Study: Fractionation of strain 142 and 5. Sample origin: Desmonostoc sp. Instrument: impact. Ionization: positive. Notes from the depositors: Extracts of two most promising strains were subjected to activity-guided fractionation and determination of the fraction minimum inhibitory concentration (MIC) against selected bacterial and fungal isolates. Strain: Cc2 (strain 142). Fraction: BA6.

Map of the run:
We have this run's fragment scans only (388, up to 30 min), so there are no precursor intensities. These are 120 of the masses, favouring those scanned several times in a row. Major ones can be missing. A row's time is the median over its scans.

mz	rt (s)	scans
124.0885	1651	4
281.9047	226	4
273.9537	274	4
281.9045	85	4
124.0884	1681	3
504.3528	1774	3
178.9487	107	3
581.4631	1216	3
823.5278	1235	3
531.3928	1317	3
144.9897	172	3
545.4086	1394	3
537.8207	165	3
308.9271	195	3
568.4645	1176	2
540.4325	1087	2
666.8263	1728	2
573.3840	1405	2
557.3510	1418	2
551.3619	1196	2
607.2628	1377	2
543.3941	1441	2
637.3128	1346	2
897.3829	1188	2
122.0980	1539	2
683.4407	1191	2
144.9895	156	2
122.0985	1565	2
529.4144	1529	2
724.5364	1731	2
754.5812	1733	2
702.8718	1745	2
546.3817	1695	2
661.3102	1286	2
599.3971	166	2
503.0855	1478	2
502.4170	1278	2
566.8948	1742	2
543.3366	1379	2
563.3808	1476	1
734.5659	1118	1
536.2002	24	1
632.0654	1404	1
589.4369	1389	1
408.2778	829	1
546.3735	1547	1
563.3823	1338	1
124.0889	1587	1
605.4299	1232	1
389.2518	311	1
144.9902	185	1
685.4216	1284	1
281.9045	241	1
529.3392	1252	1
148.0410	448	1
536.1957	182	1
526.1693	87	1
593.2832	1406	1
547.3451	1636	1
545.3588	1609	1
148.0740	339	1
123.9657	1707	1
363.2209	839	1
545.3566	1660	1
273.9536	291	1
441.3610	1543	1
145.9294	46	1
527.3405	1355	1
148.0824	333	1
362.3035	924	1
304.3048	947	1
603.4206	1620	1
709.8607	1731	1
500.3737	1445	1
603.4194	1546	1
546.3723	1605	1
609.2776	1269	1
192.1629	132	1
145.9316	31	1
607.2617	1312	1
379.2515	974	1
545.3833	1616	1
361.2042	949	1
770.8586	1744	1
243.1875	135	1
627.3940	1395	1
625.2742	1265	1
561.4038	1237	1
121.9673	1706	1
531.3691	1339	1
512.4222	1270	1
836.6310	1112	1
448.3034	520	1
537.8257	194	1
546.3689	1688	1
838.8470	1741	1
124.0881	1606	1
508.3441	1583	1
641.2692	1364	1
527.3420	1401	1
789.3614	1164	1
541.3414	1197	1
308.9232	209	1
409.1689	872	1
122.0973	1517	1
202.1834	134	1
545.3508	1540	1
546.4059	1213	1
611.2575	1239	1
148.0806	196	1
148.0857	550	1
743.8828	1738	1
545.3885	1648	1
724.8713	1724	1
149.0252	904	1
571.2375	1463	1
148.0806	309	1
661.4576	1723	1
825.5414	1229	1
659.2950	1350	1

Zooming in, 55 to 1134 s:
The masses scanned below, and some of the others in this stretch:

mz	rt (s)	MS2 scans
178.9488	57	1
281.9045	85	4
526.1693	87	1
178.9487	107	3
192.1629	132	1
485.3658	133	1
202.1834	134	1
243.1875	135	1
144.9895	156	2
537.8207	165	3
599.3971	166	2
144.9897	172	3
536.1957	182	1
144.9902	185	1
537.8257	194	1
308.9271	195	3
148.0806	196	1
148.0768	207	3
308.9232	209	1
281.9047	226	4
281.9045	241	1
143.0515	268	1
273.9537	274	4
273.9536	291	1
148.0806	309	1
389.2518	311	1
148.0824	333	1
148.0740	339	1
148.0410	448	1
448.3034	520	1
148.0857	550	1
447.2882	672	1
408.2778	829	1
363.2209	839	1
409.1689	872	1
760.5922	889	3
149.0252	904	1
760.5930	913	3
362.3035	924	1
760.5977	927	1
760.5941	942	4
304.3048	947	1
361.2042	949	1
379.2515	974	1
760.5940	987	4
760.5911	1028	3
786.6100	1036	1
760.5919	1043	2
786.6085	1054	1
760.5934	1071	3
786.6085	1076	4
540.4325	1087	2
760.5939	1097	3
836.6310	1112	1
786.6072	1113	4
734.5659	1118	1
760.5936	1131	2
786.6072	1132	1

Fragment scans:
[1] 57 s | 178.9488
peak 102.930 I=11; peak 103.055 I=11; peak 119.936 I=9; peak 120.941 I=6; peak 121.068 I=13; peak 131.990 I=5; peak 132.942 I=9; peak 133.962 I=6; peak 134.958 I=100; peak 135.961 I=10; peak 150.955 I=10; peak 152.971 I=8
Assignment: Reads as inorganic or metal-containing ion.

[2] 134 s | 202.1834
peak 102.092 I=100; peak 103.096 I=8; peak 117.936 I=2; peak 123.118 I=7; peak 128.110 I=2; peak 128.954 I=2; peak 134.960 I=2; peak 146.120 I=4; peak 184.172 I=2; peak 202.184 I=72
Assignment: Fragment formulas: 123.118 C9H15+, 102.092 C5H12NO+. Likely 4-Hydroxy-1-(2-hydroxyethyl)-2,2,6,6-tetramethylpiperidine, CC1(C)CC(O)CC(C)(C)N1CCO (C11H23NO2, [M+H]+). Class: Piperidines.
Ranked candidates for C11H23NO2 [M+H]+:
- 71% 4-Hydroxy-1-(2-hydroxyethyl)-2,2,6,6-tetramethylpiperidine, CC1(C)CC(O)CC(C)(C)N1CCO
- 3% 1-(2-hydroxyethyl)-2,2,5,6-tetramethylpiperidin-4-ol, CC1C(O)CC(C)(C)N(CCO)C1C
- 26% none of these

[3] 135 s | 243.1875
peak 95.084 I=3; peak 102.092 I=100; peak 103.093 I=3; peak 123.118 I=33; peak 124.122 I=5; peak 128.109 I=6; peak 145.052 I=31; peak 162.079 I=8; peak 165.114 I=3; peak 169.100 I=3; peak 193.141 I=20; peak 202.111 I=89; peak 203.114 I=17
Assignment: Low-mass fragments fit 123.118 C9H15+. No formula scored well. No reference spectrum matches.

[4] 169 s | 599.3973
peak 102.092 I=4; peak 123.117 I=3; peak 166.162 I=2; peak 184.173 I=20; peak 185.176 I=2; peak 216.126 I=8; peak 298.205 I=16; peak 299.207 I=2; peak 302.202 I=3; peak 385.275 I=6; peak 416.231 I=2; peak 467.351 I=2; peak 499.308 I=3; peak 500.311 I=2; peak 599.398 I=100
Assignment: Neutral losses: C5H8O4 to 467.351. Low-mass fragments fit 166.162 C11H20N+. No formula scored well. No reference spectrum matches.

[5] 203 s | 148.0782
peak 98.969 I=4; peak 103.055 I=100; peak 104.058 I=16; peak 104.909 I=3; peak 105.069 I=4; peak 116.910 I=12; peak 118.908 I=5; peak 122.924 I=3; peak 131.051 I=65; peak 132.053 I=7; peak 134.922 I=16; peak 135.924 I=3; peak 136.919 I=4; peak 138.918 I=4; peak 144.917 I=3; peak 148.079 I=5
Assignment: Peaks explained: 131.051 C9H7O+, 105.069 C8H9+, 103.055 C8H7+. The ion is C9H10NO+. Class: Cinnamic acids and derivatives.

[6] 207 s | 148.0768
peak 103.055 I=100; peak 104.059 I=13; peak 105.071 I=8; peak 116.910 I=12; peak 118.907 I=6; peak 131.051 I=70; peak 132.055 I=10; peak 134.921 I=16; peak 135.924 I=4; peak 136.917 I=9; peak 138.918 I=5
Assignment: Fragments: 131.051 C9H7O+, 105.071 C8H9+, 103.055 C8H7+. The ion is C9H10NO+. Class: Cinnamic acids and derivatives.

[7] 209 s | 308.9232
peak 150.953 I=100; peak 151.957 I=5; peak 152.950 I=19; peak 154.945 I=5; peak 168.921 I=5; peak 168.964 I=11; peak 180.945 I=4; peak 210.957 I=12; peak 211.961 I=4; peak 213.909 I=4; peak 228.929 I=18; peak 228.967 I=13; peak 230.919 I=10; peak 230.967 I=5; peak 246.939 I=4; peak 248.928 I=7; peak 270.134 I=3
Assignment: Reads as inorganic or metal-containing ion.

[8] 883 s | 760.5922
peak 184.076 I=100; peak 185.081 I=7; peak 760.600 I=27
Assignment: Probably PC 34:1, C42H82NO8P, as [M+H]+.

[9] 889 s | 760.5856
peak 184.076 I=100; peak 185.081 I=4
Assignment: Likely formula C42H82NO8P ([M+H]+, ion C42H83NO8P+). Class: Glycerophospholipids. This scan alone may not settle the call.

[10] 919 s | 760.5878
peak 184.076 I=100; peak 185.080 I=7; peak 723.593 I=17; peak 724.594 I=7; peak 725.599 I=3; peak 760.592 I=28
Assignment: phosphatidylcholine; PC 34:1; C42H82NO8P; [M+H]+.

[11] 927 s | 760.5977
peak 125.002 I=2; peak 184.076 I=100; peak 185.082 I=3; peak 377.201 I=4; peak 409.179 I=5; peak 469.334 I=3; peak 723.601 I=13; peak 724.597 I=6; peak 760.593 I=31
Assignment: Likely formula C42H82NO8P ([M+H]+, ion C42H83NO8P+). Class: Glycerophospholipids.

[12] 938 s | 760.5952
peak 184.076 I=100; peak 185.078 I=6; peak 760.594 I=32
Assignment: Likely formula C42H82NO8P ([M+H]+, ion C42H83NO8P+). Class: Glycerophospholipids. This scan alone may not settle the call.

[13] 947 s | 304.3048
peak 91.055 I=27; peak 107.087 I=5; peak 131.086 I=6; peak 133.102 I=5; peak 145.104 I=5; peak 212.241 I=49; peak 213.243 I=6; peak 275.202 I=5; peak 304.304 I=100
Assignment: Fragments: 212.241 C14H30N+, 131.086 C10H11+, 91.055 C7H7+. [M]+ of C21H38N: Benzododecinium, CCCCCCCCCCCC[N+](C)(C)Cc1ccccc1, or an isomer much like it. Class: Benzene and substituted derivatives.

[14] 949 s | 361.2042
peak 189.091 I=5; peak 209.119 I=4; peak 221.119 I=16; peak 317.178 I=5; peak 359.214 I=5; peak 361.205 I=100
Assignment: Assigned product ions: 317.178 C19H25O4+, 221.119 C13H17O3+, 209.119 C12H17O3+, 189.091 C12H13O2+. Ion formula probably C21H29O5+.

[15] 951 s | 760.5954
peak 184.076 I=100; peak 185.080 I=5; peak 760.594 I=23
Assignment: Likely formula C42H82NO8P ([M+H]+, ion C42H83NO8P+). This scan alone may not settle the call.

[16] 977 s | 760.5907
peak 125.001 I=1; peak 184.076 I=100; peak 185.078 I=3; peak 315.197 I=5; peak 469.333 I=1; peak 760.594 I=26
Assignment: phosphatidylcholine; PC 34:1; C42H82NO8P; [M+H]+.

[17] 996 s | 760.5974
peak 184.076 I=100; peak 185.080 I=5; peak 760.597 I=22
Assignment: Probably PC 34:1, C42H82NO8P, as [M+H]+. This scan alone may not settle the call.

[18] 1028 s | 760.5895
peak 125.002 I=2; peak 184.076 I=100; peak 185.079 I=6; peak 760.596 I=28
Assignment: Likely formula C42H82NO8P ([M+H]+, ion C42H83NO8P+).

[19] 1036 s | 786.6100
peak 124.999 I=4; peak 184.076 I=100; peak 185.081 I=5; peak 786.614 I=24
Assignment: The ion is C44H85NO8P+. Class: Glycerophospholipids.

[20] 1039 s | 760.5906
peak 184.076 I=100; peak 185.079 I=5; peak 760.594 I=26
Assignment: Likely formula C42H82NO8P ([M+H]+, ion C42H83NO8P+). This scan alone may not settle the call.

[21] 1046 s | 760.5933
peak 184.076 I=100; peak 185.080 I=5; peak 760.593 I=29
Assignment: Likely formula C42H82NO8P ([M+H]+, ion C42H83NO8P+). Class: Glycerophospholipids. This scan alone may not settle the call.

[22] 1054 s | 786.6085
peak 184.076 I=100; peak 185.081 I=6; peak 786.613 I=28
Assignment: The ion is C44H85NO8P+.

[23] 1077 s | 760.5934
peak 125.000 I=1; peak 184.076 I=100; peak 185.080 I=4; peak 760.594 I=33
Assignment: Likely formula C42H82NO8P ([M+H]+, ion C42H83NO8P+). Class: Glycerophospholipids.

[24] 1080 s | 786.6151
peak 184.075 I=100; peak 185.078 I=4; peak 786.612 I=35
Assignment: Ion formula probably C44H85NO8P+. Class: Glycerophospholipids.

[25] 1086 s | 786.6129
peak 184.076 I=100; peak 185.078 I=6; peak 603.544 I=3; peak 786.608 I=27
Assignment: Ion formula probably C44H85NO8P+. Class: Glycerophospholipids. This scan alone may not settle the call.

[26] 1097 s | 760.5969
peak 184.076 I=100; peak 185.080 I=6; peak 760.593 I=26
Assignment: Likely formula C42H82NO8P ([M+H]+, ion C42H83NO8P+). Class: Glycerophospholipids. This scan alone may not settle the call.

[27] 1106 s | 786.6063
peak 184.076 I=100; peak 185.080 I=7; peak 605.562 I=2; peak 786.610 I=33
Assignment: The ion is C44H85NO8P+.

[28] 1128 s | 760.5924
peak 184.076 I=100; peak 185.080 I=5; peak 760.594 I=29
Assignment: Likely formula C42H82NO8P ([M+H]+, ion C42H83NO8P+). Class: Glycerophospholipids.

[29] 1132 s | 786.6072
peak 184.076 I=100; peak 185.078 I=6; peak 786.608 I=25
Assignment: The ion is C44H85NO8P+.

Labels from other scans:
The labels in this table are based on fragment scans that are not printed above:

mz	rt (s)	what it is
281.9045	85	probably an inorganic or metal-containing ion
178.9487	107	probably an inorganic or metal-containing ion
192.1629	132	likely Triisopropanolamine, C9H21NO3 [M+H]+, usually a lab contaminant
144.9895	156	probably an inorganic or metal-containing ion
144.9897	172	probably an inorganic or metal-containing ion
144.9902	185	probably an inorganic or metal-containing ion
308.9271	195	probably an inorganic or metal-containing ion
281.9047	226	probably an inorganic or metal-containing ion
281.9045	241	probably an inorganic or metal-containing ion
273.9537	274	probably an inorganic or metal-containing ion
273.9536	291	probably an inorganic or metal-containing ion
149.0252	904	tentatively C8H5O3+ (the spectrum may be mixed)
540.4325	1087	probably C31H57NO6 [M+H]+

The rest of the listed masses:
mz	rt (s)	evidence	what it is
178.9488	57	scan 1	probably an inorganic or metal-containing ion
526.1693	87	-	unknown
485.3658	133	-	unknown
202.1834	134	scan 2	likely 4-Hydroxy-1-(2-hydroxyethyl)-2,2,6,6-tetramethylpiperidine, C11H23NO2 [M+H]+, usually a lab contaminant
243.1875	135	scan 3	unknown
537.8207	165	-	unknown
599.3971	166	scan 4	unknown
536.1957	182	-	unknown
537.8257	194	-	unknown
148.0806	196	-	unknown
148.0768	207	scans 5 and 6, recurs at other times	C9H10NO+ (perhaps background, or a peak's tail)
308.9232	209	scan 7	probably an inorganic or metal-containing ion
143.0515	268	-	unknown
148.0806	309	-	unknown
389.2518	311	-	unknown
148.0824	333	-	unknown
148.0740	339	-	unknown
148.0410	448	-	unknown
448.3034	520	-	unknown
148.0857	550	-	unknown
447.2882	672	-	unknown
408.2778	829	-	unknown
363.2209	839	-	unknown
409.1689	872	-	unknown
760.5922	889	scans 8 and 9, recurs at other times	likely PC 34:1, C42H82NO8P [M+H]+ (perhaps background, or a peak's tail)
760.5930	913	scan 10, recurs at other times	PC 34:1, C42H82NO8P [M+H]+ (perhaps background, or a peak's tail)
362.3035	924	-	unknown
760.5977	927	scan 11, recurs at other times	probably C42H82NO8P [M+H]+ (perhaps background, or a peak's tail)
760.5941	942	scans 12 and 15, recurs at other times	probably C42H82NO8P [M+H]+ (perhaps background, or a peak's tail)
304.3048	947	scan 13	Benzododecinium or an isomer, C21H38N [M]+, usually a lab contaminant
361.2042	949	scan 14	tentatively C21H29O5+
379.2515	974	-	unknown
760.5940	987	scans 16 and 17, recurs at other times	PC 34:1, C42H82NO8P [M+H]+ (perhaps background, or a peak's tail)
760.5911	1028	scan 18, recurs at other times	probably C42H82NO8P [M+H]+ (perhaps background, or a peak's tail)
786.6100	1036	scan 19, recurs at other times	C44H85NO8P+ (perhaps background, or a peak's tail)
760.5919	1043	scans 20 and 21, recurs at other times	probably C42H82NO8P [M+H]+ (perhaps background, or a peak's tail)
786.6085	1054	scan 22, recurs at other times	C44H85NO8P+ (perhaps background, or a peak's tail)
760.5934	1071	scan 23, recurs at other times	probably C42H82NO8P [M+H]+ (perhaps background, or a peak's tail)
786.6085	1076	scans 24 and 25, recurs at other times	tentatively C44H85NO8P+ (perhaps background, or a peak's tail)
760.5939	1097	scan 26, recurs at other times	probably C42H82NO8P [M+H]+ (perhaps background, or a peak's tail)
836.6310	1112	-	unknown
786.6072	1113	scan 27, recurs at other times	C44H85NO8P+ (perhaps background, or a peak's tail)
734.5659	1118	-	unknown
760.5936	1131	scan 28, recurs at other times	probably C42H82NO8P [M+H]+ (perhaps background, or a peak's tail)
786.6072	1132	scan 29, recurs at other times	C44H85NO8P+ (perhaps background, or a peak's tail)